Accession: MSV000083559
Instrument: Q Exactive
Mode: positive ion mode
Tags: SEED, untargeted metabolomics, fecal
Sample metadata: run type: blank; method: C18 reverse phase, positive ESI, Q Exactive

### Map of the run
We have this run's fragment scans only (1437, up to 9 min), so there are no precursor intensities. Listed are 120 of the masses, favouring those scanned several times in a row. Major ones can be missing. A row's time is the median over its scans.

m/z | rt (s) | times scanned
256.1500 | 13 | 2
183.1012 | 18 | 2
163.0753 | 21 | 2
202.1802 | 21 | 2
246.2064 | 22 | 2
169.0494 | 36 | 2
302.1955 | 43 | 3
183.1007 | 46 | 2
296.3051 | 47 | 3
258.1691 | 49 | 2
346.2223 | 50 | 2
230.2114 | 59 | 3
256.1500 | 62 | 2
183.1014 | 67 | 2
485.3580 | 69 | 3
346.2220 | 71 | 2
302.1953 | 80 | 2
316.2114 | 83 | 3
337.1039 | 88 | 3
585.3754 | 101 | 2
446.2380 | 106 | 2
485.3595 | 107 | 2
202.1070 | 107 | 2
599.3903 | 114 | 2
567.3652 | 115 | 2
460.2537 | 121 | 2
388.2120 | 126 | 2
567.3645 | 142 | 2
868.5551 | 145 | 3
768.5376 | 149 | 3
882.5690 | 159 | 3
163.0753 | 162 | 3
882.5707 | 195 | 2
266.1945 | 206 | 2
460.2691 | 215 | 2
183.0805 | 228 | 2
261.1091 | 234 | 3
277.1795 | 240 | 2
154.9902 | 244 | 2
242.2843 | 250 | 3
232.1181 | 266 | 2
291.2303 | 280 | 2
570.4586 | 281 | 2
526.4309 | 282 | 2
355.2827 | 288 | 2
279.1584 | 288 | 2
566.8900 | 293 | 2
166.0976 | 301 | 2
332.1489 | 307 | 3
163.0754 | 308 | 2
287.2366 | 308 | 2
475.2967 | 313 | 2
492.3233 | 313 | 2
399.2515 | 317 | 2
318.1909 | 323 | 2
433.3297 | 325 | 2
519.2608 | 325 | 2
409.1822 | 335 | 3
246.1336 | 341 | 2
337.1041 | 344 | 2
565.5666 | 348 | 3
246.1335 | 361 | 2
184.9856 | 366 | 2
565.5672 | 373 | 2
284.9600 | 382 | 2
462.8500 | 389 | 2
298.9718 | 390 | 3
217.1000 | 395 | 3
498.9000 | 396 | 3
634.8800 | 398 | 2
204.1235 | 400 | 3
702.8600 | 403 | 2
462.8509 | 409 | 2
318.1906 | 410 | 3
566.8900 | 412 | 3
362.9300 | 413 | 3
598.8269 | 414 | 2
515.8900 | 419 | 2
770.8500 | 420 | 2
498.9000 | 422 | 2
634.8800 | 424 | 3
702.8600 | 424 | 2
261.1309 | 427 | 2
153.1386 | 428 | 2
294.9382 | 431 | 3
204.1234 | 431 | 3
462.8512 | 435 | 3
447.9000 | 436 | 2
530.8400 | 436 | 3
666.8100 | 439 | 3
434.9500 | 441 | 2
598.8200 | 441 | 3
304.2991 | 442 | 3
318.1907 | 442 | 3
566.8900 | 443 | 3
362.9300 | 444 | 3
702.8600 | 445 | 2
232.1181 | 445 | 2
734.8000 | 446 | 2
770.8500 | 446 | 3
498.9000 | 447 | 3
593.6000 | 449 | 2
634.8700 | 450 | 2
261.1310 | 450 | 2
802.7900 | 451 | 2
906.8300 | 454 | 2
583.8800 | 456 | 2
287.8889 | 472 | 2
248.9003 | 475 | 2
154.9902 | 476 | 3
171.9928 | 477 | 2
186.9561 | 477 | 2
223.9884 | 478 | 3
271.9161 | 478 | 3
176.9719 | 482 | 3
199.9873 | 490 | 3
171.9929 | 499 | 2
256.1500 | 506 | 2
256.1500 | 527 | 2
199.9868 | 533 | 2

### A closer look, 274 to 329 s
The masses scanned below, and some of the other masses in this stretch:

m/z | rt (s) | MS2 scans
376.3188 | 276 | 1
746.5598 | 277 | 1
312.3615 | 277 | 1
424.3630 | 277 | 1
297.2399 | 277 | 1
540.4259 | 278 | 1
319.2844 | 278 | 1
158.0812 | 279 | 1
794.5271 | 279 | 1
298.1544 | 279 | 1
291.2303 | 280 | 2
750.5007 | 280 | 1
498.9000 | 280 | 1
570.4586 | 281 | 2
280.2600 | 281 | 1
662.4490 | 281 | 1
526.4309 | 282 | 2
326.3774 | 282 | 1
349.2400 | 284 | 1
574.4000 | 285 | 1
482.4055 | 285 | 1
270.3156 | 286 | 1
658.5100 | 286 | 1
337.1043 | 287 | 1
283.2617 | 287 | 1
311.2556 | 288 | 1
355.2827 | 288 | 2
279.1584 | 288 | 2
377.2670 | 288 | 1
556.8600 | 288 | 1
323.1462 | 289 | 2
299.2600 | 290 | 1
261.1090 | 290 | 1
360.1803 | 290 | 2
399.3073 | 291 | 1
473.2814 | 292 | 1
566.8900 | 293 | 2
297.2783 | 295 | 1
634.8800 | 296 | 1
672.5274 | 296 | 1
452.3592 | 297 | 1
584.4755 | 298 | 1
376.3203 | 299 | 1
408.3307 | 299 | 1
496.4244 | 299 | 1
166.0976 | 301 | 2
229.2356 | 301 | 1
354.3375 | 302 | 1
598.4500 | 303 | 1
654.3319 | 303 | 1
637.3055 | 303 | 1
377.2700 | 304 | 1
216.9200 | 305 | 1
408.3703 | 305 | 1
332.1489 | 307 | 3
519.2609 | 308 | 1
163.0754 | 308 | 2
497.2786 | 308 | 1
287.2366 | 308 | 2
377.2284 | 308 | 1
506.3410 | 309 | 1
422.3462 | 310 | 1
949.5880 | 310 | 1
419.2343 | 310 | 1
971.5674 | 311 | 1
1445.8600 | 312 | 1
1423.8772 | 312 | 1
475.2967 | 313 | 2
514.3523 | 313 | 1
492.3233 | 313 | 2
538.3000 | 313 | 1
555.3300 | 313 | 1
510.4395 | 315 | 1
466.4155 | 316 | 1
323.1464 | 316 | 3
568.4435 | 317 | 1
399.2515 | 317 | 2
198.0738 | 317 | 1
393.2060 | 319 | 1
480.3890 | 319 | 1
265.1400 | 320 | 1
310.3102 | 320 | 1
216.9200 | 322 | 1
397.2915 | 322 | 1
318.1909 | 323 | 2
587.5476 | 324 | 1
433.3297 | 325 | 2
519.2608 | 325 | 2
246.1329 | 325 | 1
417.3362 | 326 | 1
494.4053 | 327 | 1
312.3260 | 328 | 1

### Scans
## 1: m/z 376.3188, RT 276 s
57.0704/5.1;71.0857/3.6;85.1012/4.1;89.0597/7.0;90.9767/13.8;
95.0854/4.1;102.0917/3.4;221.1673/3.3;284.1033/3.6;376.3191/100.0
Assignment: Small ions: 89.0597 C4H9O2+, 85.1012 C6H13+, 71.0857 C5H11+, 57.0704 C4H9+. Commonly read as 89.0597 (polyethylene glycol unit), though other structures fit.

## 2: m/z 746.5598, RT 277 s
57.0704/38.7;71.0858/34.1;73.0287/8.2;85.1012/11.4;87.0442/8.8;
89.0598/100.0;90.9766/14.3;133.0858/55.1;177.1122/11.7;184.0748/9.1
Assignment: C37H80NO13+; most likely C37H76O13 as [M+NH4]+. No structure assigned. This scan alone may not settle the call.
Peak formulas, by exact mass:
  184.0748 C12H10NO+
  177.1122 C8H17O4+
  133.0858 C6H13O3+
  89.0598 C4H9O2+
  87.0442 C4H7O2+
  85.1012 C6H13+
  73.0287 C3H5O2+
  71.0858 C5H11+
  57.0704 C4H9+
Chance of each structure for C37H76O13 [M+NH4]+:
  CCCCCCCCCCCCCOCCOCCOCCOCCOCCOCCOCCOCCOCCOCCOCCOCCO (0.24)
  other (0.76)

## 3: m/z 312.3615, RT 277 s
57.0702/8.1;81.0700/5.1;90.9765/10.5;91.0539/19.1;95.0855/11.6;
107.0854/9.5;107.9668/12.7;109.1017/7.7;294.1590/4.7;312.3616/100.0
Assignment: Small ions: 109.1017 C8H13+, 57.0702 C4H9+.

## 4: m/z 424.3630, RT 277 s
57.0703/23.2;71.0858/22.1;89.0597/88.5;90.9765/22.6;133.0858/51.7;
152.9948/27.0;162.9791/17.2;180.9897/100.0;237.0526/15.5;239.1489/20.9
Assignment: Ion formula probably C22H50NO6+.
Peak formulas, by exact mass:
  239.1489 C10H23O6+
  71.0858 C5H11+
  57.0703 C4H9+

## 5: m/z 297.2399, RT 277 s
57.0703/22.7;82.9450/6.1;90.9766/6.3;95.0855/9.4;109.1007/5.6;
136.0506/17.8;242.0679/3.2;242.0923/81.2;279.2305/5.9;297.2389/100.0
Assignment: Ion formula C18H33O3+; adduct and structure open. This scan alone may not settle the call.

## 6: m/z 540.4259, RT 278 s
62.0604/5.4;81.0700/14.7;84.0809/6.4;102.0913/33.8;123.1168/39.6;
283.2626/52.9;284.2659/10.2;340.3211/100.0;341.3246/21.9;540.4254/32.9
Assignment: C31H58NO6+; most likely C31H57NO6 as [M+H]+. No structure assigned. Likely class: Fatty Acyls.
Peak formulas, by exact mass:
  540.4254 precursor
  340.3211 C21H42NO2+
  283.2626 C18H35O2+
  123.1168 C9H15+
  102.0913 C5H12NO+
  84.0809 C5H10N+
  81.0700 C6H9+
  62.0604 C2H8NO+
Chance of each structure for C31H57NO6 [M+H]+:
  CCCCCCCCCCCCCCCC(=O)OCCN1C(C)(C)CC(OC(=O)CCC(=O)O)CC1(C)C (in silico) (0.23)
  other (0.77)

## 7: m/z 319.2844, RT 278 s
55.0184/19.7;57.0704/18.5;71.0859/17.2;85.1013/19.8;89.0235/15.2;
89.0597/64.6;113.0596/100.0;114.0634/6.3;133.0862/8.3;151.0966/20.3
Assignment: Tentatively Triethylene Glycol Monododecyl Ether, CCCCCCCCCCCCOCCOCCOCCO or a related isomer (C18H38O4, [M+H]+).
Peak formulas, by exact mass:
  151.0966 C6H15O4+
  113.0596 C6H9O2+
  89.0235 C3H5O3+
  85.1013 C6H13+
  71.0859 C5H11+
  57.0704 C4H9+
  55.0184 C3H3O+

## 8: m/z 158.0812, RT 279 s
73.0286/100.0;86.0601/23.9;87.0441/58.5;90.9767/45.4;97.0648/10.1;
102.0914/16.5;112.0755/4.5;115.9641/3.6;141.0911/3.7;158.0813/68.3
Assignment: Ion formula probably C7H12NO3+.
Peak formulas, by exact mass:
  158.0813 precursor
  112.0755 C6H10NO+ (loss of CH2O2)
  102.0914 C5H12NO+ (loss of C2O2)
  97.0648 C6H9O+ (loss of CH3NO2)
  87.0441 C4H7O2+ (loss of C3H5NO)
  86.0601 C4H8NO+ (loss of C3H4O2)
  73.0286 C3H5O2+ (loss of C4H7NO)

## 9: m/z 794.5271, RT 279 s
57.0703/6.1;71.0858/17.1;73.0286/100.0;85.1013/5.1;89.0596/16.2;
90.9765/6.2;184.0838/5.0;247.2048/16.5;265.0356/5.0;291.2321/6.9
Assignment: C40H76NO14+; most likely C40H72O14 as [M+NH4]+. No structure assigned.
Peak formulas, by exact mass:
  291.2321 C19H31O2+
  265.0356 C12H9O7+
  247.2048 C17H27O+
  89.0596 C4H9O2+
  85.1013 C6H13+
  73.0286 C3H5O2+
  71.0858 C5H11+
  57.0703 C4H9+
Chance of each structure for C40H72O14 [M+NH4]+:
  CCCCCCCCCc1ccc(OCCOCCOCCOCCOCCOCCOCCOCCOCCOCCOCCOCC(=O)OC)cc1 (0.12)
  CCCCCCCCCc1ccc(OCCOCCOCCOCCOCCOCCOCCOCCOCCOCCOCCOCCC(=O)O)cc1 (0.10)
  CCCCCCCCCc1ccc(OCCOCCOCCOCCOCCOCCOCCOCCOCCOCCOCCOCCOC=O)cc1 (in silico) (0.06)
  other (0.72)

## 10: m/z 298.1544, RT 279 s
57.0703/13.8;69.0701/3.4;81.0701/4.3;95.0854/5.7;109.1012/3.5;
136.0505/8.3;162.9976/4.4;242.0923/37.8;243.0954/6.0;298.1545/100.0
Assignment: Tentative formulas, best first: C17H20N3O2+, score 0.27. Mass differences fit C4H8 to 242.0923. Small ions: 69.0701 C5H9+, 57.0703 C4H9+.

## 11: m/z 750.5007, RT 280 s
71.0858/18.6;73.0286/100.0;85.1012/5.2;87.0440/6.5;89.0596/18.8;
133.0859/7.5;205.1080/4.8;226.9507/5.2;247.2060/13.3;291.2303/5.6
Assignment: C38H72NO13+; most likely C38H68O13 as [M+NH4]+. No structure assigned.
Peak formulas, by exact mass:
  291.2303 C19H31O2+
  247.2060 C17H27O+
  205.1080 C9H17O5+
  133.0859 C6H13O3+
  89.0596 C4H9O2+
  87.0440 C4H7O2+
  85.1012 C6H13+
  73.0286 C3H5O2+
  71.0858 C5H11+
Chance of each structure for C38H68O13 [M+NH4]+:
  CCCCCCCCCc1ccc(OCCOCCOCCOCCOCCOCCOCCOCCOCCOCCOCCC(=O)O)cc1 (0.13)
  CCCCCCCCCc1ccc(OCCOCCOCCOCCOCCOCCOCCOCCOCCOCCOCC(=O)OC)cc1 (0.10)
  CCCCCCCCCc1ccc(OCCOCCOCCOCCOCCOCCOCCOCCOCCOCCOCCOC=O)cc1 (in silico) (0.10)
  other (0.67)

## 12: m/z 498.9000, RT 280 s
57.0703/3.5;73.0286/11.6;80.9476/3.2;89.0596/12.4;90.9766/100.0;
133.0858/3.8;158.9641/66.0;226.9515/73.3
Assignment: Reads as salt cluster ion.

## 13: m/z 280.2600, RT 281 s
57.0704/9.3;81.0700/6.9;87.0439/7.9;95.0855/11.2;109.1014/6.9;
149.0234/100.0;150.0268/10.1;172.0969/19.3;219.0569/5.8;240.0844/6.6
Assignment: Small ions: 57.0704 C4H9+.

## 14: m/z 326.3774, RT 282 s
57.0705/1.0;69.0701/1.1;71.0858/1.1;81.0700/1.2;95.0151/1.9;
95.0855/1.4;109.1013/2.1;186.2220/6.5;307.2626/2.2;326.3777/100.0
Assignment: Ion formula probably C22H48N+.

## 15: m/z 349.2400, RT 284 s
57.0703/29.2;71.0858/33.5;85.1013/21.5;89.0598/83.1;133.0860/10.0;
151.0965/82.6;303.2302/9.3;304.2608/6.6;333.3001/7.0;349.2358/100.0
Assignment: Tentative formulas, best first: C18H37O4S+, score 0.17. Small ions: 89.0598 C4H9O2+, 85.1013 C6H13+, 71.0858 C5H11+, 57.0703 C4H9+. Commonly read as 89.0598 (polyethylene glycol unit), though other structures fit.

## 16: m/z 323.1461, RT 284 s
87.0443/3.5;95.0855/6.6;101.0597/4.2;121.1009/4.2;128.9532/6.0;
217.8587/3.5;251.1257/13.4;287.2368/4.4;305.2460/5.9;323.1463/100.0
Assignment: Ion formula probably C15H22F3O4+. This scan alone may not settle the call.
Peak formulas, by exact mass:
  323.1463 precursor
  101.0597 C5H9O2+
  95.0855 C7H11+
  87.0443 C4H7O2+
Chance of each structure for C15H21F3O4 [M+H]+:
  C=C(C)C(=O)OCC1CCC(COC(=O)CC(F)(F)F)CC1 (0.29)
  other (0.71)

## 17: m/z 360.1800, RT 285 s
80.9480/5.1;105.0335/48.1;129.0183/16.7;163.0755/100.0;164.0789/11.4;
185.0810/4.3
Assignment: Tentatively Di(propylene glycol) dibenzoate, CC(COCC(C)OC(=O)c1ccccc1)OC(=O)c1ccccc1 (C20H22O5, [M+NH4]+).
Peak formulas, by exact mass:
  185.0810 C9H13O4+
  163.0755 C10H11O2+
  129.0183 C5H5O4+
  105.0335 C7H5O+
Chance of each structure for C20H22O5 [M+NH4]+:
  Di(propylene glycol) dibenzoate, CC(COCC(C)OC(=O)c1ccccc1)OC(=O)c1ccccc1 (0.61)
  2-(2-benzoyloxypropoxy)propyl benzoate, CC(COC(=O)c1ccccc1)OCC(C)OC(=O)c1ccccc1 (0.14)
  2-(1-benzoyloxypropan-2-yloxy)propyl benzoate, CC(COC(=O)c1ccccc1)OC(C)COC(=O)c1ccccc1 (0.06)
  3-(3-benzoyloxypropoxy)propyl benzoate, O=C(OCCCOCCCOC(=O)c1ccccc1)c1ccccc1 (0.04)
  other (0.15)

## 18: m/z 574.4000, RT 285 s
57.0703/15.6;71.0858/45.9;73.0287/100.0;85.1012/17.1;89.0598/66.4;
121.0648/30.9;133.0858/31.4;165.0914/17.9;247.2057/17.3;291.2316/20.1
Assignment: Tentatively CCCCCCCCCc1ccc(OCCOCCOCCOCCOCCOCCOCCC(=O)O)cc1 or a related isomer (C30H52O9, [M+NH4]+).
Peak formulas, by exact mass:
  291.2316 C19H31O2+
  247.2057 C17H27O+
  165.0914 C10H13O2+
  133.0858 C6H13O3+
  121.0648 C8H9O+
  89.0598 C4H9O2+
  85.1012 C6H13+
  73.0287 C3H5O2+
  71.0858 C5H11+
  57.0703 C4H9+
Chance of each structure for C30H52O9 [M+NH4]+:
  CCCCCCCCCc1ccc(OCCOCCOCCOCCOCCOCCOCCC(=O)O)cc1 (0.21)
  CCCCCCCCCc1ccc(OCCOCCOCCOCCOCCOCCOCCOC=O)cc1 (in silico) (0.05)
  other (0.74)

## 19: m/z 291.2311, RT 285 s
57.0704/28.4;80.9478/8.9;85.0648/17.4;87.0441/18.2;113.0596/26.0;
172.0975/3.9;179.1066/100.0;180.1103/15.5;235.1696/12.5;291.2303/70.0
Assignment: Ion formula probably C17H32NaO2+. Another ion of the same compound would help confirm this.

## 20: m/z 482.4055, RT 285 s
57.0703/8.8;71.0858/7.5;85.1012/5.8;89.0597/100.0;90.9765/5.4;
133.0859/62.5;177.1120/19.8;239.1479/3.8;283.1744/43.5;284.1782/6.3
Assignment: C25H56NO7+; most likely C25H52O7 as [M+NH4]+. No structure assigned.
Peak formulas, by exact mass:
  283.1744 C12H27O7+
  85.1012 C6H13+
  71.0858 C5H11+
  57.0703 C4H9+
Chance of each structure for C25H52O7 [M+NH4]+:
  CCCCCCCCCCCCCOCCOCCOCCOCCOCCOCCO (0.13)
  CCCCCCCCCCCC(C)OCCOCCOCCOCCOCCOCCO (in silico) (0.07)
  other (0.80)

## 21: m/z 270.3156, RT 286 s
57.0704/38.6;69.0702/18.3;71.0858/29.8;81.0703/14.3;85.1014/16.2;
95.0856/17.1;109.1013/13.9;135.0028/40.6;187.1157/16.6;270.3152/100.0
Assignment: Ion formula C18H40N+; adduct and structure open. This scan alone may not settle the call.

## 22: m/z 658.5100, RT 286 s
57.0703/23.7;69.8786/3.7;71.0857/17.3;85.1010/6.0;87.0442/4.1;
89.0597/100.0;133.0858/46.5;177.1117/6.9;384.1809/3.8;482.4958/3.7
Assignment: Tentatively C13-Alcohol-10-ethoxylate, CCCCCCCCCCCCCOCCOCCOCCOCCOCCOCCOCCOCCOCCOCCO or a related isomer (C33H68O11, [M+NH4]+).
Peak formulas, by exact mass:
  177.1117 C8H17O4+
  133.0858 C6H13O3+
  89.0597 C4H9O2+
  87.0442 C4H7O2+
  85.1010 C6H13+
  71.0857 C5H11+
  57.0703 C4H9+
Chance of each structure for C33H68O11 [M+NH4]+:
  C13-Alcohol-10-ethoxylate, CCCCCCCCCCCCCOCCOCCOCCOCCOCCOCCOCCOCCOCCOCCO (0.38)
  CC(C)CCCCCCCCCCOCCOCCOCCOCCOCCOCCOCCOCCOCCOCCO (0.04)
  other (0.58)

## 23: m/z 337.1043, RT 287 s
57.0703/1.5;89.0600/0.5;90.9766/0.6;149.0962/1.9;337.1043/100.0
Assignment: Ion formula probably C18H18NaO5+.
Peak formulas, by exact mass:
  337.1043 precursor
  149.0962 C10H13O+
  57.0703 C4H9+
Chance of each structure for C18H18O5 [M+Na]+:
  CC#CC#CC=C1OC2(OC=CC2OC(=O)CC(C)C)C2OC12 (0.10)
  other (0.90)

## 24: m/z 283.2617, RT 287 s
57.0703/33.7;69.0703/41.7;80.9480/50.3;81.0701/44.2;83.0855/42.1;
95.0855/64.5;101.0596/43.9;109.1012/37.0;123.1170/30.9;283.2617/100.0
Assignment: C18H35O2+; most likely C18H34O2 as [M+H]+. No structure assigned.
Peak formulas, by exact mass:
  283.2617 precursor
  123.1170 C9H15+
  109.1012 C8H13+
  101.0596 C5H9O2+
  95.0855 C7H11+
  83.0855 C6H11+
  81.0701 C6H9+
  69.0703 C5H9+
  57.0703 C4H9+

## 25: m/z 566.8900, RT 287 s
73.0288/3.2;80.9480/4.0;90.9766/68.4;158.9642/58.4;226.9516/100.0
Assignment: Reads as salt cluster ion.

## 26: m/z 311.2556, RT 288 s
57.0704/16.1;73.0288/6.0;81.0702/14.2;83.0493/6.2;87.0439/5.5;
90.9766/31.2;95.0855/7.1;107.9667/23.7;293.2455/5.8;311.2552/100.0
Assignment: Ion formula probably C19H35O3+. This scan alone may not settle the call.
Peak formulas, by exact mass:
  311.2552 precursor
  293.2455 C19H33O2+ (loss of H2O)
  95.0855 C7H11+
  87.0439 C4H7O2+
  83.0493 C5H7O+
  81.0702 C6H9+
  73.0288 C3H5O2+
  57.0704 C4H9+

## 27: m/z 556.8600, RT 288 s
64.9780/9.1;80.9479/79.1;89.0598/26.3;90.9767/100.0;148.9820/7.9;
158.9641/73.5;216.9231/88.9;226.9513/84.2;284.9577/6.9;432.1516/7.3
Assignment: Reads as inorganic or metal-containing ion.

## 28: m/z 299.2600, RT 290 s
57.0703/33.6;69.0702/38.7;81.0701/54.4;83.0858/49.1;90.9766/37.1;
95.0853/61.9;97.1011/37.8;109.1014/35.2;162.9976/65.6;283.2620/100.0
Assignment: Ion formula C18H35O3+; adduct and structure open.
Peak formulas, by exact mass:
  109.1014 C8H13+
  97.1011 C7H13+
  95.0853 C7H11+
  83.0858 C6H11+
  81.0701 C6H9+
  69.0702 C5H9+
  57.0703 C4H9+

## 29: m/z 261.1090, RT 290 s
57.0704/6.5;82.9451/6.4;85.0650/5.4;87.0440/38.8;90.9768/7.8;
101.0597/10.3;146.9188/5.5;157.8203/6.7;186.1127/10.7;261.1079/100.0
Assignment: C13H18NaO4+; most likely C13H18O4 as [M+Na]+. No structure assigned. Another ion of the same compound would help confirm this.
Peak formulas, by exact mass:
  261.1079 precursor
  101.0597 C5H9O2+
  87.0440 C4H7O2+
  85.0650 C5H9O+
  57.0704 C4H9+

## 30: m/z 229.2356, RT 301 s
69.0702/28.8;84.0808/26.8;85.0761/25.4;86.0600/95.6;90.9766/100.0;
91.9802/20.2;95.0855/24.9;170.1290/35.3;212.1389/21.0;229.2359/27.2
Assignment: No confident match or formula.

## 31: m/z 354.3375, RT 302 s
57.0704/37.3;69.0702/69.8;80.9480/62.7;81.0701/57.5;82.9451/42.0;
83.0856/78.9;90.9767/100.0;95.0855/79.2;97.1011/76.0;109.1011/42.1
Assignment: Ion formula C22H44NO2+; adduct and structure open.
Peak formulas, by exact mass:
  109.1011 C8H13+
  97.1011 C7H13+
  95.0855 C7H11+
  83.0856 C6H11+
  81.0701 C6H9+
  69.0702 C5H9+
  57.0704 C4H9+

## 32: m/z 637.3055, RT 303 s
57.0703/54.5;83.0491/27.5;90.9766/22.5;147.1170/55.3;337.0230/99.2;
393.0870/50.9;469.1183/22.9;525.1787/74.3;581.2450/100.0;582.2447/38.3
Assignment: Ion formula probably C33H51O8P2+.
Peak formulas, by exact mass:
  581.2450 C29H43O8P2+ (loss of C4H8)
  525.1787 C25H35O8P2+
  469.1183 C21H27O8P2+
  393.0870 C15H23O8P2+
  147.1170 C11H15+
  83.0491 C5H7O+
  57.0703 C4H9+

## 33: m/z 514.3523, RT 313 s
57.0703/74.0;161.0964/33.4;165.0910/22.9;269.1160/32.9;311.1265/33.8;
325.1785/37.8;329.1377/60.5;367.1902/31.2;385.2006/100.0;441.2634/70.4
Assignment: Small ions: 57.0703 C4H9+.

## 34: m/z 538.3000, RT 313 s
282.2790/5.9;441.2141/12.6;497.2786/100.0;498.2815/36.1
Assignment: Tentative formulas, best first: C28H44NO9+, score 0.13; C26H45NNaO9+, score 0.11.

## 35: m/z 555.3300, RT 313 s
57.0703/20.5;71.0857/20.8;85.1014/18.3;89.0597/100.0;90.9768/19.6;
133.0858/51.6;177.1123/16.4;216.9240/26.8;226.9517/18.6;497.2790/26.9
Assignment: Small ions: 89.0597 C4H9O2+, 85.1014 C6H13+, 71.0857 C5H11+, 57.0703 C4H9+. Commonly read as 89.0597 (polyethylene glycol unit), though other structures fit.

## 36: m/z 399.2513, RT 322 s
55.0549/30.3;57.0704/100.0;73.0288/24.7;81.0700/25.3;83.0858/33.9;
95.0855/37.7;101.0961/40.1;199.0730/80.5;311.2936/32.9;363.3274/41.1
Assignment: Likely Tri(butoxyethyl)phosphate, CCCCOCCOP(=O)(OCCOCCCC)OCCOCCCC (C18H39O7P, [M+H]+).
Peak formulas, by exact mass:
  199.0730 C6H16O5P+
  101.0961 C6H13O+ (piece *CCOCCCC)
  95.0855 C7H11+
  83.0858 C6H11+
  81.0700 C6H9+
  73.0288 C3H5O2+
  57.0704 C4H9+ (piece *CCCC)
  55.0549 C4H7+
Chance of each structure for C18H39O7P [M+H]+:
  Tri(butoxyethyl)phosphate, CCCCOCCOP(=O)(OCCOCCCC)OCCOCCCC (0.83)
  other (0.17)

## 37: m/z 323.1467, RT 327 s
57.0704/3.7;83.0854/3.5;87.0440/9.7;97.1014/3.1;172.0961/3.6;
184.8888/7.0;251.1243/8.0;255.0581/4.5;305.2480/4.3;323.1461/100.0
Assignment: Ion formula probably C15H24NaO6+. This scan alone may not settle the call.
Peak formulas, by exact mass:
  323.1461 precursor
  251.1243 C12H20NaO4+ (loss of C3H4O2)
  97.1014 C7H13+
  87.0440 C4H7O2+
  83.0854 C6H11+
  57.0704 C4H9+

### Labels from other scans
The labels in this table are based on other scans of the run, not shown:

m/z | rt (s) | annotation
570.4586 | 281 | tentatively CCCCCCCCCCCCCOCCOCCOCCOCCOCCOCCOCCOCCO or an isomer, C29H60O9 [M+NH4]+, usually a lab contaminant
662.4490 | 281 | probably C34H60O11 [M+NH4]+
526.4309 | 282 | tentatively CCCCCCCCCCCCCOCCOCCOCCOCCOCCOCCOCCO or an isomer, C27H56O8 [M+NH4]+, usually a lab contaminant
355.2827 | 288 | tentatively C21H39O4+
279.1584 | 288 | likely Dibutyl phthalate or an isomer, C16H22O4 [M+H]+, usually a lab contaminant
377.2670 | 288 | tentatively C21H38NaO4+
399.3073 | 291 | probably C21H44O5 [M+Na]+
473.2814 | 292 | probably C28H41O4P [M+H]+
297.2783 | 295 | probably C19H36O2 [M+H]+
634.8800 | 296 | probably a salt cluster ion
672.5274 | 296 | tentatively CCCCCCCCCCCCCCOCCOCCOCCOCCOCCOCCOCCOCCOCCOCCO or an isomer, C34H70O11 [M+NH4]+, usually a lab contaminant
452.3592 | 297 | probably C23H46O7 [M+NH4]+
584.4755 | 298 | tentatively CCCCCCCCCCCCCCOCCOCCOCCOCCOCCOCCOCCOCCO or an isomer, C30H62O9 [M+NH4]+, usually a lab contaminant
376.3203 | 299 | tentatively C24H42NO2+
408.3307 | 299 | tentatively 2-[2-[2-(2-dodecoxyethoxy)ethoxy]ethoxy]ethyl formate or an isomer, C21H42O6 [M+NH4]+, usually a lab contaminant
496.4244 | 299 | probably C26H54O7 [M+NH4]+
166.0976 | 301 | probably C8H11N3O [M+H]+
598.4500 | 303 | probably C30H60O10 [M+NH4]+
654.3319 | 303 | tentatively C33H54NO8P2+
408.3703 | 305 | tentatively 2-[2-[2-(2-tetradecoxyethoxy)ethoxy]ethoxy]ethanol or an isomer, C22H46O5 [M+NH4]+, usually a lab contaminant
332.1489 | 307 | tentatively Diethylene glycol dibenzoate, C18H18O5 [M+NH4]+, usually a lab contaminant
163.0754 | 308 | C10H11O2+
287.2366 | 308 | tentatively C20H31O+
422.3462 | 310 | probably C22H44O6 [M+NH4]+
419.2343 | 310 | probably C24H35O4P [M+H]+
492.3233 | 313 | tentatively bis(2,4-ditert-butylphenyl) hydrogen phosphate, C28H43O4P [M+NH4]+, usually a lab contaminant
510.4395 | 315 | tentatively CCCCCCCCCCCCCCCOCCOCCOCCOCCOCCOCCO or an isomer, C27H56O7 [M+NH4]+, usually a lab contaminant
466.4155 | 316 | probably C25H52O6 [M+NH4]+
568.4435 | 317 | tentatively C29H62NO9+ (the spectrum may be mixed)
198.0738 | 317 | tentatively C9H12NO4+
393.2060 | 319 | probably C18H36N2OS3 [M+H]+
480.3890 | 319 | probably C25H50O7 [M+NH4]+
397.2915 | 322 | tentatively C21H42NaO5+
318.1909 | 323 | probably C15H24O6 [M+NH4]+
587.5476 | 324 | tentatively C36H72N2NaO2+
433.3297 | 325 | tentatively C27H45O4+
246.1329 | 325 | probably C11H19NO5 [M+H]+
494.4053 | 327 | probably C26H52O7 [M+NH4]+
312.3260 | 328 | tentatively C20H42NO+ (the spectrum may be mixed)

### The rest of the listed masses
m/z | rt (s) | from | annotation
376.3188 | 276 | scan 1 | no label
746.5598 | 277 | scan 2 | probably C37H76O13 [M+NH4]+
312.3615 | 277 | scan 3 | no label
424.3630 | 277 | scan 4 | tentatively C22H50NO6+
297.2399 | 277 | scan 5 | probably C18H33O3+
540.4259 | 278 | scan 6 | probably C31H57NO6 [M+H]+
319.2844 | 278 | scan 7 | tentatively Triethylene Glycol Monododecyl Ether or an isomer, C18H38O4 [M+H]+, usually a lab contaminant
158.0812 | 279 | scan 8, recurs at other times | tentatively C7H12NO3+ (perhaps background, or a peak's tail)
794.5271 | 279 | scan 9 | probably C40H72O14 [M+NH4]+
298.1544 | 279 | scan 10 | no label
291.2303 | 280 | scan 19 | tentatively C17H32NaO2+
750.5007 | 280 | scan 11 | probably C38H68O13 [M+NH4]+
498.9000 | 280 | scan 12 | probably a salt cluster ion
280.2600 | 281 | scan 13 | no label
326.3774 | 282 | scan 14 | tentatively C22H48N+
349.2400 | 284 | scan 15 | no label
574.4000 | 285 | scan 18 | tentatively CCCCCCCCCc1ccc(OCCOCCOCCOCCOCCOCCOCCC(=O)O)cc1 or an isomer, C30H52O9 [M+NH4]+, usually a lab contaminant
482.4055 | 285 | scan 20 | probably C25H52O7 [M+NH4]+, in a PEG-type series, so probably a contaminant
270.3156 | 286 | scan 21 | probably C18H40N+
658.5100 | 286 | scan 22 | tentatively C13-Alcohol-10-ethoxylate or an isomer, C33H68O11 [M+NH4]+, usually a lab contaminant
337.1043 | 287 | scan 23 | tentatively C18H18NaO5+
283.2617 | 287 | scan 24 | probably C18H34O2 [M+H]+
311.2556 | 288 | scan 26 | tentatively C19H35O3+
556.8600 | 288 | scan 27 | probably an inorganic or metal-containing ion
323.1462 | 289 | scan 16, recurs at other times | tentatively C15H22F3O4+ (perhaps background, or a peak's tail)
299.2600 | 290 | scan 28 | C18H35O3+
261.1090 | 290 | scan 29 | probably C13H18O4 [M+Na]+
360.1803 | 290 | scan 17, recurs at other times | tentatively Di(propylene glycol) dibenzoate, C20H22O5 [M+NH4]+, usually a lab contaminant (perhaps background, or a peak's tail)
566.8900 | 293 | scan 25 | probably a salt cluster ion
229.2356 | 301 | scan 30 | no label
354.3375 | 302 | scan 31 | C22H44NO2+
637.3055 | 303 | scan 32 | tentatively C33H51O8P2+
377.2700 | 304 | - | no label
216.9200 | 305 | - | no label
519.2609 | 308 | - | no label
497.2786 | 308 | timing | probably [M+Na]+ of the molecule that gives 492.3233 (C28H43O4P), usually a lab contaminant
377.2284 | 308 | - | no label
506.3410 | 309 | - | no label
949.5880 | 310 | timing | probably [2M+H]+ of the molecule that gives 492.3233 (C28H43O4P), usually a lab contaminant
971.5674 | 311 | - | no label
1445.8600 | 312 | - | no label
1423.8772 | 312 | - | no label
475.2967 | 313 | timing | probably [M+H]+ of the molecule that gives 492.3233 (C28H43O4P), usually a lab contaminant
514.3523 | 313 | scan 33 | no label
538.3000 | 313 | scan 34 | no label
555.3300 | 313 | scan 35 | no label
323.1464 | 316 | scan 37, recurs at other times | tentatively C15H24NaO6+ (perhaps background, or a peak's tail)
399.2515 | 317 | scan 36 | likely Tri(butoxyethyl)phosphate, C18H39O7P [M+H]+, usually a lab contaminant
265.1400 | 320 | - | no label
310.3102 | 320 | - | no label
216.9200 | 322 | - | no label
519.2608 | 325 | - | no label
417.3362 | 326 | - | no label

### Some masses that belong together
- At 313 s, 4 masses probably come from one molecule, tentatively bis(2,4-ditert-butylphenyl) hydrogen phosphate (C28H43O4P), usually a lab contaminant: 492.3233 [M+NH4]+, 475.2967 [M+H]+, 497.2786 [M+Na]+ and 949.5880 [2M+H]+.